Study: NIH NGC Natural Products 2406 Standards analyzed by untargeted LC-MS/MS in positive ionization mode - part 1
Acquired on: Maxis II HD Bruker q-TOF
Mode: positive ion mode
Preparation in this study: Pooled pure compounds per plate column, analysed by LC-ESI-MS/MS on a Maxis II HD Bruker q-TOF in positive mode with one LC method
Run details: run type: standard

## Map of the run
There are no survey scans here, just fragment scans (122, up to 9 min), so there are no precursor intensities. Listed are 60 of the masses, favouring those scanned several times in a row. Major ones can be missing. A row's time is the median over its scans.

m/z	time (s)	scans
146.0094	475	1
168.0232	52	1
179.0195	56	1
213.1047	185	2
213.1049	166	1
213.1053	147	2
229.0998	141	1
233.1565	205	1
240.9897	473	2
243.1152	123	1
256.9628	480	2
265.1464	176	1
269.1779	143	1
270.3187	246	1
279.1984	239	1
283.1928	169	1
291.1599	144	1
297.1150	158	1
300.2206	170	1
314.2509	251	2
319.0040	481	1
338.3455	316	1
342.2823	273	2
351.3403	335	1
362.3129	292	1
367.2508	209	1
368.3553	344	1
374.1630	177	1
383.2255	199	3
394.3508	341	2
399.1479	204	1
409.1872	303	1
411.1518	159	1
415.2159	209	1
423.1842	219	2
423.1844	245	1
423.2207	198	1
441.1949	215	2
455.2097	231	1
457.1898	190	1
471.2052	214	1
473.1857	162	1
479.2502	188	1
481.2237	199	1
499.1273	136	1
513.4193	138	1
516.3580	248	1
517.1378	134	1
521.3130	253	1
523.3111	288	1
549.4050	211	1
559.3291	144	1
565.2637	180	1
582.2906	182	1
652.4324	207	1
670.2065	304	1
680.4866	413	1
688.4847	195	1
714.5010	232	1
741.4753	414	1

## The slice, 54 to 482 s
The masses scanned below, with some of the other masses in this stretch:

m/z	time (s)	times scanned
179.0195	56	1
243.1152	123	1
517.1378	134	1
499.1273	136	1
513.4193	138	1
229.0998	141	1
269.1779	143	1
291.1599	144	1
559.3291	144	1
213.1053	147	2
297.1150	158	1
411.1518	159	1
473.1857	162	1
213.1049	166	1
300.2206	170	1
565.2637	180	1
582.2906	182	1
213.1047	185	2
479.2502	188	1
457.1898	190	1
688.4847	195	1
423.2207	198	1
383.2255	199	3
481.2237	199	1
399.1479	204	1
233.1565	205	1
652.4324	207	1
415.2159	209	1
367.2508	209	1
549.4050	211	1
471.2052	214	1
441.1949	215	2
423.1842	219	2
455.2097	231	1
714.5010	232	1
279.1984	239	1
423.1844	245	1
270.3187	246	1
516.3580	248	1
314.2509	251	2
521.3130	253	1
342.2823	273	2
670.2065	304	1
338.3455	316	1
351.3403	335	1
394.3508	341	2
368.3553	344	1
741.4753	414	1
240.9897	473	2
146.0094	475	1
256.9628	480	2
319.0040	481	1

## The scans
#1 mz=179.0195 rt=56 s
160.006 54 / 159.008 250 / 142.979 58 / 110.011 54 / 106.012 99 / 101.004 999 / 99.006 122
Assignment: Ion formula probably C4H12NaO2S2+.
Peak formulas, by exact mass:
  101.004: C2H6NaOS+ loss of C2H6OS

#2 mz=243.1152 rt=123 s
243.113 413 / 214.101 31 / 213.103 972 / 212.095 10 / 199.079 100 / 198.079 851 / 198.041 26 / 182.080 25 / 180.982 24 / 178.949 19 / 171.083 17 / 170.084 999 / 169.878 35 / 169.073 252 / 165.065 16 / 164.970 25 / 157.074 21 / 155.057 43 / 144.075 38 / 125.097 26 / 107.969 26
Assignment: Likely formula C14H14N2O2 ([M+H]+, ion C14H15N2O2+).
Structure candidates for C14H14N2O2 [M+H]+, most likely first:
  2-[(1-methyl-9H-pyrido[3,4-b]indol-7-yl)oxy]ethanol, Cc1nccc2c1[nH]c1cc(OCCO)ccc12, p=0.29
  6-methoxy harmine, COc1cc2[nH]c3c(C)nccc3c2cc1OC, p=0.05
  none of these, p=0.66
Peak formulas, by exact mass:
  243.113: precursor
  213.103: C13H13N2O+ loss of CH2O

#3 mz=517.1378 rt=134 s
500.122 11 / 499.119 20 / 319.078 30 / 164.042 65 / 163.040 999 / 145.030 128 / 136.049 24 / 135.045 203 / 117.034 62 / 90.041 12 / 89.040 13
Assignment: [M+H]+ of C25H24O12: Isochlorogenic acid A, O=C(C=Cc1ccc(O)c(O)c1)OC1CC(O)(C(=O)O)CC(OC(=O)C=Cc2ccc(O)c(O)c2)C1O, or an isomer much like it. Likely class: Organooxygen compounds.
Structure candidates for C25H24O12 [M+H]+, most likely first:
  Isochlorogenic acid A, O=C(C=Cc1ccc(O)c(O)c1)OC1CC(O)(C(=O)O)CC(OC(=O)C=Cc2ccc(O)c(O)c2)C1O, p=0.42
  3,4-di-O-caffeoylquinic acid, O=C(C=Cc1ccc(O)c(O)c1)OC1CC(O)(C(=O)O)CC(O)C1OC(=O)C=Cc1ccc(O)c(O)c1, p=0.17
  Cynarin, O=C(C=Cc1ccc(O)c(O)c1)OC1CC(OC(=O)C=Cc2ccc(O)c(O)c2)(C(=O)O)CC(O)C1O, p=0.13
  1,4-Dicaffeoylquinic acid, O=C(C=Cc1ccc(O)c(O)c1)OC1C(O)CC(OC(=O)C=Cc2ccc(O)c(O)c2)(C(=O)O)CC1O, p=0.06
  none of these, p=0.22
Peak formulas, by exact mass:
  163.040: C9H7O3+
  145.030: C9H5O2+
  135.045: C8H7O2+
  117.034: C8H5O+

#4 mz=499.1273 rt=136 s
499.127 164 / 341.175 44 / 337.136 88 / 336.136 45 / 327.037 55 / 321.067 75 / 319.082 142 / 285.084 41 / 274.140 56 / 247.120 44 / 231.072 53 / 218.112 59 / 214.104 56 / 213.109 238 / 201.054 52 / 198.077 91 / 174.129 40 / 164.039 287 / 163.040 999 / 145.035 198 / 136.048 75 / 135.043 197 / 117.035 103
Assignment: Elutes with scan 3, and together they fit one molecule, C25H24O12, as [M+H]+ there and [M+H-H2O]+ here. The ion is then C25H23O11+.
Peak formulas, by exact mass:
  499.127: precursor
  327.037: C13H11O10+ loss of C12H12O
  319.082: C16H15O7+ loss of C9H8O4
  201.054: C12H9O3+
  163.040: C9H7O3+
  135.043: C8H7O2+
  117.035: C8H5O+

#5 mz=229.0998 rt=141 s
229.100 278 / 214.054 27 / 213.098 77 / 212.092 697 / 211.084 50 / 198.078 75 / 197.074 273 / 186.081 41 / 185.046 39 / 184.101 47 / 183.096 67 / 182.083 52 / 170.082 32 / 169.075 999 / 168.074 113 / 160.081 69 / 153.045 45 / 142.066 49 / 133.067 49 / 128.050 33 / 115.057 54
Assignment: Tentatively Aspernigrin A, NC(=O)c1c[nH]c(Cc2ccccc2)cc1=O or a related isomer (C13H12N2O2, [M+H]+). This scan alone may not settle the call.
Structure candidates for C13H12N2O2 [M+H]+, most likely first:
  Aspernigrin A, NC(=O)c1c[nH]c(Cc2ccccc2)cc1=O, p=0.23
  none of these, p=0.77
Peak formulas, by exact mass:
  229.100: precursor
  211.084: C13H11N2O+ loss of H2O
  169.075: C11H9N2+ loss of C2H4O2
  142.066: C10H8N+ loss of C3H5NO2

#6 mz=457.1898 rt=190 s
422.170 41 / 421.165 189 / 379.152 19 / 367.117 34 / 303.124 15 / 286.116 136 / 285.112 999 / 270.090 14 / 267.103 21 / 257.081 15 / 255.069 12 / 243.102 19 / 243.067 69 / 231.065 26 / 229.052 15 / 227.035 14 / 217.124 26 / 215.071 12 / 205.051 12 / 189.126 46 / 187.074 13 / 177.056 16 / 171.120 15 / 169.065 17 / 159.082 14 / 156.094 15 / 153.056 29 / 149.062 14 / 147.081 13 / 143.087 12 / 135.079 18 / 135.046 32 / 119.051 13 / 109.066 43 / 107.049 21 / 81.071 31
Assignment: Ion formula probably C25H29O8+. This scan alone may not settle the call.
Peak formulas, by exact mass:
  421.165: C25H25O6+ loss of 2 H2O
  285.112: C17H17O4+ loss of C8H12O4
  243.067: C14H11O4+
  189.126: C13H17O+
  109.066: C7H9O+

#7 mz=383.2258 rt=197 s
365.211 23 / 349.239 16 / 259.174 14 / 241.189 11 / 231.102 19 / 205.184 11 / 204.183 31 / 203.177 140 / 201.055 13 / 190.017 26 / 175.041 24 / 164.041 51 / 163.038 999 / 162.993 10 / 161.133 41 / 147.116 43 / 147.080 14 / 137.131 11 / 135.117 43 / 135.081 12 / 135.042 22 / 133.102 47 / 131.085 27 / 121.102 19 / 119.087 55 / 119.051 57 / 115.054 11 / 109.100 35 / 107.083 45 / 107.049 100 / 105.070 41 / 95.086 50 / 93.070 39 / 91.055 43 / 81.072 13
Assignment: Likely C=C1CCC2C(C)(C)C(O)CCC2(C)C1COc1ccc2ccc(=O)oc2c1 or a close isomer (C24H30O4, [M+H]+).
Structure candidates for C24H30O4 [M+H]+, most likely first:
  C=C1CCC2C(C)(C)C(O)CCC2(C)C1COc1ccc2ccc(=O)oc2c1, p=0.14
  Farnesiferol B, C=C1CCC(O)C(C)(C)C1CCC(C)=CCOc1ccc2ccc(=O)oc2c1, p=0.14
  C=C1CC(C)(C)C2CC(O)CCC2(C)C1COc1ccc2ccc(=O)oc2c1, p=0.07
  CC1=CC2C(C)(C)CC(O)CC2(C)CC1COc1ccc2ccc(=O)oc2c1, p=0.04
  CC1=CCC2C(CCC(O)C2(C)C)C1(C)COc1ccc2ccc(=O)oc2c1, p=0.04
  none of these, p=0.57
Peak formulas, by exact mass:
  203.177: C15H23+ loss of C9H8O4
  163.038: C9H7O3+
  161.133: C12H17+
  147.116: C11H15+
  135.117: C10H15+
  133.102: C10H13+
  119.087: C9H11+
  107.049: C7H7O+
  105.070: C8H9+
  95.086: C7H11+
  91.055: C7H7+

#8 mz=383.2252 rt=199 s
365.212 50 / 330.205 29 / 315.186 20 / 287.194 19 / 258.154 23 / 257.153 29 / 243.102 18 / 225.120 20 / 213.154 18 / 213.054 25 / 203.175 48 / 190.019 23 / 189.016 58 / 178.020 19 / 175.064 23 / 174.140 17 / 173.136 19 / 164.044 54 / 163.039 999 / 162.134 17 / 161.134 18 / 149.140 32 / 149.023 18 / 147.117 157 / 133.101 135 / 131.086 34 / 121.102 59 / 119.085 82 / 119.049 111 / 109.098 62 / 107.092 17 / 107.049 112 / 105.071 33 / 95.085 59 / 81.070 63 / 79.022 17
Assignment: Tentatively C=C1CCC2C(C)(C)C(O)CCC2(C)C1COc1ccc2ccc(=O)oc2c1 or a related isomer (C24H30O4, [M+H]+).
Structure candidates for C24H30O4 [M+H]+, most likely first:
  C=C1CCC2C(C)(C)C(O)CCC2(C)C1COc1ccc2ccc(=O)oc2c1, p=0.14
  Farnesiferol B, C=C1CCC(O)C(C)(C)C1CCC(C)=CCOc1ccc2ccc(=O)oc2c1, p=0.14
  C=C1CC(C)(C)C2CC(O)CCC2(C)C1COc1ccc2ccc(=O)oc2c1, p=0.07
  CC1=CC2C(C)(C)CC(O)CC2(C)CC1COc1ccc2ccc(=O)oc2c1, p=0.04
  CC1=CCC2C(CCC(O)C2(C)C)C1(C)COc1ccc2ccc(=O)oc2c1, p=0.04
  none of these, p=0.57
Peak formulas, by exact mass:
  365.212: C24H29O3+ loss of H2O
  163.039: C9H7O3+
  147.117: C11H15+
  133.101: C10H13+
  121.102: C9H13+
  119.085: C9H11+
  119.049: C8H7O+
  107.049: C7H7O+
  95.085: C7H11+
  81.070: C6H9+

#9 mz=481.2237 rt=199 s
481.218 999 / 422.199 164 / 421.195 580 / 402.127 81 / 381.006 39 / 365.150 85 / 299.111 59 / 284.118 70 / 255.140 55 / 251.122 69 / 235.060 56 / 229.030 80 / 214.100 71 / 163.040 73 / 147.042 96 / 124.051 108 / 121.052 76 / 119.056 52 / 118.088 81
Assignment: Ion formula probably C28H33O7+. Another ion of the same compound would help confirm this.

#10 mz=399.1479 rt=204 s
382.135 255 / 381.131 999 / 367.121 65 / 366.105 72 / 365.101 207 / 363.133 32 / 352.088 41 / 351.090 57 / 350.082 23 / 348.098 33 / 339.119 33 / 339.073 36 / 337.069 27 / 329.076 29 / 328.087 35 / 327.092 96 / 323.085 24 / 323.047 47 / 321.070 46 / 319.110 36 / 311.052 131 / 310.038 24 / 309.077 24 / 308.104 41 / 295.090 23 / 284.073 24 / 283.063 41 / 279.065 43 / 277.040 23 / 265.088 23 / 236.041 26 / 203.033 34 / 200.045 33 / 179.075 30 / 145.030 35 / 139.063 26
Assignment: Ion formula probably C22H23O7+. This scan alone may not settle the call.
Peak formulas, by exact mass:
  381.131: C22H21O6+ loss of H2O
  367.121: C21H19O6+ loss of CH4O
  365.101: C21H17O6+
  351.090: C20H15O6+
  311.052: C17H11O6+ loss of C5H12O
  283.063: C16H11O5+ loss of C6H12O2
  279.065: C17H11O4+ loss of C5H12O3

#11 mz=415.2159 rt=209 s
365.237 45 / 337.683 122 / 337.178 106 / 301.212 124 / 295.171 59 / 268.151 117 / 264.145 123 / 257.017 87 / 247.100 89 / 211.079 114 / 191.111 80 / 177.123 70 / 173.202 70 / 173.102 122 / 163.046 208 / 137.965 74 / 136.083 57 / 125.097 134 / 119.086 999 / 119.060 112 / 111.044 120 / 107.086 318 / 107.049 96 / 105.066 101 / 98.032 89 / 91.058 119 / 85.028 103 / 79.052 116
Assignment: Ion formula probably C24H31O6+. This scan alone may not settle the call.
Peak formulas, by exact mass:
  337.178: C22H25O3+ loss of C2H6O3
  295.171: C20H23O2+ loss of C4H8O4
  125.097: C8H13O+
  119.086: C9H11+
  111.044: C6H7O2+
  107.086: C8H11+
  107.049: C7H7O+
  85.028: C4H5O2+

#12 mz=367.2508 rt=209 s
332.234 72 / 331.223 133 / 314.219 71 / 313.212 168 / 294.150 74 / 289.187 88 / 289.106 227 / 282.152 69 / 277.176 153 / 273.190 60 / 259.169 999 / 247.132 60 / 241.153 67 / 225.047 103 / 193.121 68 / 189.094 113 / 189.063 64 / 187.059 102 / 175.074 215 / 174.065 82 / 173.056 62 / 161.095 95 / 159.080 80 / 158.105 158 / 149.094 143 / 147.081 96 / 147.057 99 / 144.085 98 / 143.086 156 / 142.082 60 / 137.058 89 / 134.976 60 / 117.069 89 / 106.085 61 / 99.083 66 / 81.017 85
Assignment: Ion formula probably C21H35O5+. This scan alone may not settle the call. Some main peaks are unassigned, so the spectrum may be mixed.

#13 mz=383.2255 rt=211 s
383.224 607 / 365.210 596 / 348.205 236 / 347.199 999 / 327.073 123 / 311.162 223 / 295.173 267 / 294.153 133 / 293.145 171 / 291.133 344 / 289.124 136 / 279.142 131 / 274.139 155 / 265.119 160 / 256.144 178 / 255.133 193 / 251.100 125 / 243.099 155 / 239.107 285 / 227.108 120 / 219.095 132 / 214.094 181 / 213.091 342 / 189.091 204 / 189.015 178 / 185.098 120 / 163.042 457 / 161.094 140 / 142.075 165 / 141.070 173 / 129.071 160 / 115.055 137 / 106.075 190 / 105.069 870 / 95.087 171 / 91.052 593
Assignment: Ion formula probably C24H31O4+. This scan alone may not settle the call.

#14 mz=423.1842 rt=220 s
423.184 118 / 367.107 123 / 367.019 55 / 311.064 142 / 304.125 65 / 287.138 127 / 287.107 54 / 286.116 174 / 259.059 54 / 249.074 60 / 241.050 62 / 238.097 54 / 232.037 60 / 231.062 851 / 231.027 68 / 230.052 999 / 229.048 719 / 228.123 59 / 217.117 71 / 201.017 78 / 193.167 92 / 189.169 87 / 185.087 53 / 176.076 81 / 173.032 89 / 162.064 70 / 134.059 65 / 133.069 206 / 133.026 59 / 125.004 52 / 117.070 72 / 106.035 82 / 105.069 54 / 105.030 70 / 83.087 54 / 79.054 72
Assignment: Ion formula probably C25H27O6+. This scan alone may not settle the call. Some main peaks are unassigned, so the spectrum may be mixed.

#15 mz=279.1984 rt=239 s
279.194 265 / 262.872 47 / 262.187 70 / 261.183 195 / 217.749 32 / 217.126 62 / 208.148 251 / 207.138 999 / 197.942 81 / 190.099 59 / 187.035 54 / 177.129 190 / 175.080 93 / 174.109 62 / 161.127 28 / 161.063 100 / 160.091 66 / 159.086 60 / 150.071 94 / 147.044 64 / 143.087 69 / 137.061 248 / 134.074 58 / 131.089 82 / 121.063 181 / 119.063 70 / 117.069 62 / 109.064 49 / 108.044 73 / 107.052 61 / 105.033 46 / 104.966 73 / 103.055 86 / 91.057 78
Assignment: Ion formula probably C17H27O3+. This scan alone may not settle the call.
Peak formulas, by exact mass:
  279.194: precursor
  261.183: C17H25O2+ loss of H2O
  207.138: C13H19O2+ loss of C4H8O
  177.129: C12H17O+ loss of C5H10O2
  147.044: C9H7O2+
  143.087: C11H11+
  137.061: C8H9O2+ loss of C9H18O
  121.063: C8H9O+ loss of C9H18O2
  117.069: C9H9+ loss of C8H18O3
  109.064: C7H9O+ loss of C10H18O2
  105.033: C7H5O+ loss of C10H22O2
  103.055: C8H7+ loss of C9H20O3

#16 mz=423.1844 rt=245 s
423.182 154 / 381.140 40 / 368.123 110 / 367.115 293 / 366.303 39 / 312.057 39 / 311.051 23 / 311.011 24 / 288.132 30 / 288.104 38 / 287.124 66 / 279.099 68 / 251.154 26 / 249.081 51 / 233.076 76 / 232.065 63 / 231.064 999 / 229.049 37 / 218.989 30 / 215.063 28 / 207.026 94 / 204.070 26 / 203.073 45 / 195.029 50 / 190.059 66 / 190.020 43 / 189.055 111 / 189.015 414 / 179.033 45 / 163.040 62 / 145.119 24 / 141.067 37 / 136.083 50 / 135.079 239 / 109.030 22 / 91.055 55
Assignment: Ion formula probably C25H27O6+. This scan alone may not settle the call.
Structure candidates for C25H26O6 [M+H]+, most likely first:
  CC1Oc2c3c(c(C(CC(=O)O)c4ccccc4)c(O)c2C(=O)C1C)OC(C)(C)C=C3, p=0.22
  CC1Oc2c(c(O)c3c(c2C(CC(=O)O)c2ccccc2)OC(C)(C)C=C3)C(=O)C1C, p=0.21
  none of these, p=0.57
Peak formulas, by exact mass:
  423.182: precursor
  367.115: C21H19O6+ loss of C4H8
  279.099: C18H15O3+ loss of C7H12O3
  231.064: C13H11O4+ loss of C12H16O2
  195.029: C9H7O5+
  189.055: C11H9O3+
  179.033: C9H7O4+
  163.040: C9H7O3+
  135.079: C9H11O+
  91.055: C7H7+

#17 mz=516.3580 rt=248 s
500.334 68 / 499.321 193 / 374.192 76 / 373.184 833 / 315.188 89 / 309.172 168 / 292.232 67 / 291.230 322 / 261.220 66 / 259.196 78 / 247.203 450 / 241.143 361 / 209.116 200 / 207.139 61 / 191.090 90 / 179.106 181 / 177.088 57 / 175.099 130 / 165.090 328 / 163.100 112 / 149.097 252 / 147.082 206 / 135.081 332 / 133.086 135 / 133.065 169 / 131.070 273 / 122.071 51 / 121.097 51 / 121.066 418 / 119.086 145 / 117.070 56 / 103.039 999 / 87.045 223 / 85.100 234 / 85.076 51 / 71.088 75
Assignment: Tentatively CCCCCCCCCc1ccc(OCCOCCOCCOCCOCCOCC(=O)O)cc1 (C27H46O8, [M+NH4]+).
Structure candidates for C27H46O8 [M+NH4]+, most likely first:
  CCCCCCCCCc1ccc(OCCOCCOCCOCCOCCOCC(=O)O)cc1, p=0.62
  CCC(C)CCC(CC)c1ccc(OCCOCCOCCOCCOCCOCC(=O)O)cc1, p=0.04
  none of these, p=0.34
Peak formulas, by exact mass:
  499.321: C27H47O8+ loss of NH3
  373.184: C18H29O8+ loss of C9H21N
  291.230: C19H31O2+
  261.220: C18H29O+
  247.203: C17H27O+
  241.143: C13H21O4+
  209.116: C12H17O3+
  207.139: C13H19O2+
  191.090: C8H15O5+
  179.106: C11H15O2+
  165.090: C10H13O2+
  149.097: C10H13O+
  135.081: C9H11O+
  133.065: C9H9O+
  131.070: C6H11O3+
  121.066: C8H9O+
  119.086: C9H11+
  117.070: C9H9+
  103.039: C4H7O3+
  87.045: C4H7O2+
  85.100: C6H13+

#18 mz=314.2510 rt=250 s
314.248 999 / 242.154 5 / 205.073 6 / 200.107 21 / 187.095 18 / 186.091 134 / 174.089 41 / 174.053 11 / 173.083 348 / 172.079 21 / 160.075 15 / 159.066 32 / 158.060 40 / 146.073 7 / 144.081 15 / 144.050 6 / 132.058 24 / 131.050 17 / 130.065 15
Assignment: Tentatively 3-methyl-2-undecyl-1H-quinolin-4-one, CCCCCCCCCCCc1[nH]c2ccccc2c(=O)c1C or a related isomer (C21H31NO, [M+H]+). Likely class: Quinolines and derivatives.
Peak formulas, by exact mass:
  314.248: precursor
  200.107: C13H14NO+ loss of C8H18
  186.091: C12H12NO+ loss of C9H20
  160.075: C10H10NO+ loss of C11H22
  158.060: C10H8NO+ loss of C11H24
  144.081: C10H10N+ loss of C11H22O
  131.050: C9H7O+ loss of C12H25N
  130.065: C9H8N+ loss of C12H24O

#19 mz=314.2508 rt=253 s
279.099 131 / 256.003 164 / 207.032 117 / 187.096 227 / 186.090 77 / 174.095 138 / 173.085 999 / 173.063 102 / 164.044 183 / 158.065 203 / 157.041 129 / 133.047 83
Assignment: Tentatively 1-methyl-2-undecylquinolin-4-one, CCCCCCCCCCCc1cc(=O)c2ccccc2n1C or a related isomer (C21H31NO, [M+H]+).

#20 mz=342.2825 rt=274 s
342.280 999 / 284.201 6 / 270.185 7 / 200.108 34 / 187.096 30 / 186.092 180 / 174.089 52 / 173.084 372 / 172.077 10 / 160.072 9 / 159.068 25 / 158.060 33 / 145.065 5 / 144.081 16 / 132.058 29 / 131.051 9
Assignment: Likely Dihydroevocarpine, CCCCCCCCCCCCCc1cc(=O)c2ccccc2n1C or a close isomer (C23H35NO, [M+H]+).
Structure candidates for C23H35NO [M+H]+, most likely first:
  Dihydroevocarpine, CCCCCCCCCCCCCc1cc(=O)c2ccccc2n1C, p=0.39
  none of these, p=0.61
Peak formulas, by exact mass:
  342.280: precursor
  200.108: C13H14NO+ loss of C10H22
  186.092: C12H12NO+ loss of C11H24
  158.060: C10H8NO+ loss of C13H28
  144.081: C10H10N+ loss of C13H26O

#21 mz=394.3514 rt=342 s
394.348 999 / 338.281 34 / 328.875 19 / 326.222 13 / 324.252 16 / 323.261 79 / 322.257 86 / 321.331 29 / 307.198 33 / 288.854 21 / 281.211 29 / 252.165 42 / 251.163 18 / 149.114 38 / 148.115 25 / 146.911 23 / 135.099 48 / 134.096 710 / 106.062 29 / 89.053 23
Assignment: Tentatively DODPA, CC(C)(C)CC(C)(C)c1ccc(Nc2ccc(C(C)(C)CC(C)(C)C)cc2)cc1 (C28H43N, [M+H]+). Likely class: Benzene and substituted derivatives. This scan alone may not settle the call.
Structure candidates for C28H43N [M+H]+, most likely first:
  DODPA, CC(C)(C)CC(C)(C)c1ccc(Nc2ccc(C(C)(C)CC(C)(C)C)cc2)cc1, p=0.66
  CCCCCC(C)(C)c1ccc(Nc2ccc(C(C)(C)CCCCC)cc2)cc1, p=0.11
  CCC(C)(C)C(C)(C)c1ccc(Nc2ccc(C(C)(C)C(C)(C)CC)cc2)cc1, p=0.04
  none of these, p=0.19
Peak formulas, by exact mass:
  394.348: precursor
  338.281: C24H36N+ loss of C4H8
  134.096: C9H12N+

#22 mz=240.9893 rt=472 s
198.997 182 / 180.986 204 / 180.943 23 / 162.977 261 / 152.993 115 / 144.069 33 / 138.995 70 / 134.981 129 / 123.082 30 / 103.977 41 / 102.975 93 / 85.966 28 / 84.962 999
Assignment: Reads as inorganic or metal-containing ion.

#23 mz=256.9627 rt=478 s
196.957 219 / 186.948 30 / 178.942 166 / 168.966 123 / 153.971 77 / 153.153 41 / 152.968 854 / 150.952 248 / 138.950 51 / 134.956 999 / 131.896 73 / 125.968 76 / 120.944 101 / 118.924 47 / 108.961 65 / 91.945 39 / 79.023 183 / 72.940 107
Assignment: Reads as inorganic or metal-containing ion.

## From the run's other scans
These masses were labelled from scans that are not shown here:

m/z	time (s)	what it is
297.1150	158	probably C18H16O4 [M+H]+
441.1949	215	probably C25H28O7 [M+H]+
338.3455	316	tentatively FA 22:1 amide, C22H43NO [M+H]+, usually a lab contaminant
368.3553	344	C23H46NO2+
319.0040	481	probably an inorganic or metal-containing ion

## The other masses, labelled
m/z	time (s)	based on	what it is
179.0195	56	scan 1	tentatively C4H12NaO2S2+
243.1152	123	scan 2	probably C14H14N2O2 [M+H]+
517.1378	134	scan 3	Isochlorogenic acid A or an isomer, C25H24O12 [M+H]+
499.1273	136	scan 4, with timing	probably [M+H-H2O]+ of the molecule that gives 517.1378 (Isochlorogenic acid A or an isomer)
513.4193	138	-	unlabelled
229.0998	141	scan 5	tentatively Aspernigrin A or an isomer, C13H12N2O2 [M+H]+
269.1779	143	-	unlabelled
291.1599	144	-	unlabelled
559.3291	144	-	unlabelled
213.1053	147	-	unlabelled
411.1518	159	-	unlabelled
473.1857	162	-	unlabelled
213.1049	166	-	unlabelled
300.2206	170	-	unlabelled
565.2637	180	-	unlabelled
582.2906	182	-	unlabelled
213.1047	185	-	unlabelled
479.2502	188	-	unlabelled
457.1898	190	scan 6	tentatively C25H29O8+
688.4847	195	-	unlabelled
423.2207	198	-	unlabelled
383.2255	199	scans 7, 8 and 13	likely C=C1CCC2C(C)(C)C(O)CCC2(C)C1COc1ccc2ccc(=O)oc2c1 or an isomer, C24H30O4 [M+H]+
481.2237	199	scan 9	tentatively C28H33O7+
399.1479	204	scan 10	tentatively C22H23O7+
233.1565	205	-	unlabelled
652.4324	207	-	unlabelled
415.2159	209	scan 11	tentatively C24H31O6+
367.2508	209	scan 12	tentatively C21H35O5+ (the spectrum may be mixed)
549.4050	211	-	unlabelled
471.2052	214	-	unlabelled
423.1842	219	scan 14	tentatively C25H27O6+ (the spectrum may be mixed)
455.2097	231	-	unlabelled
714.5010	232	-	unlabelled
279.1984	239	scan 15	tentatively C17H27O3+
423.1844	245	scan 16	tentatively C25H27O6+
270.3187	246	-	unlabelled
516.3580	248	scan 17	tentatively CCCCCCCCCc1ccc(OCCOCCOCCOCCOCCOCC(=O)O)cc1, C27H46O8 [M+NH4]+, usually a lab contaminant
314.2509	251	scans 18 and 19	tentatively 3-methyl-2-undecyl-1H-quinolin-4-one or an isomer, C21H31NO [M+H]+
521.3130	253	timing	probably [M+Na]+ of the molecule that gives 516.3580 (tentatively CCCCCCCCCc1ccc(OCCOCCOCCOCCOCCOCC(=O)O)cc1), usually a lab contaminant
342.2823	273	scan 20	likely Dihydroevocarpine or an isomer, C23H35NO [M+H]+
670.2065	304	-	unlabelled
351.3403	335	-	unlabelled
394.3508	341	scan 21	tentatively DODPA, C28H43N [M+H]+, usually a lab contaminant
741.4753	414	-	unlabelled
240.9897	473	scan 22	probably an inorganic or metal-containing ion
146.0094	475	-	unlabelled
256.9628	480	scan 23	probably an inorganic or metal-containing ion

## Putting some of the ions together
- At 134 s, 2 masses probably come from one molecule, Isochlorogenic acid A or an isomer (C25H24O12): 517.1378 [M+H]+ and 499.1273 [M+H-H2O]+.
- At 248 s, 2 masses probably come from one molecule, tentatively CCCCCCCCCc1ccc(OCCOCCOCCOCCOCCOCC(=O)O)cc1 (C27H46O8), usually a lab contaminant: 516.3580 [M+NH4]+ and 521.3130 [M+Na]+.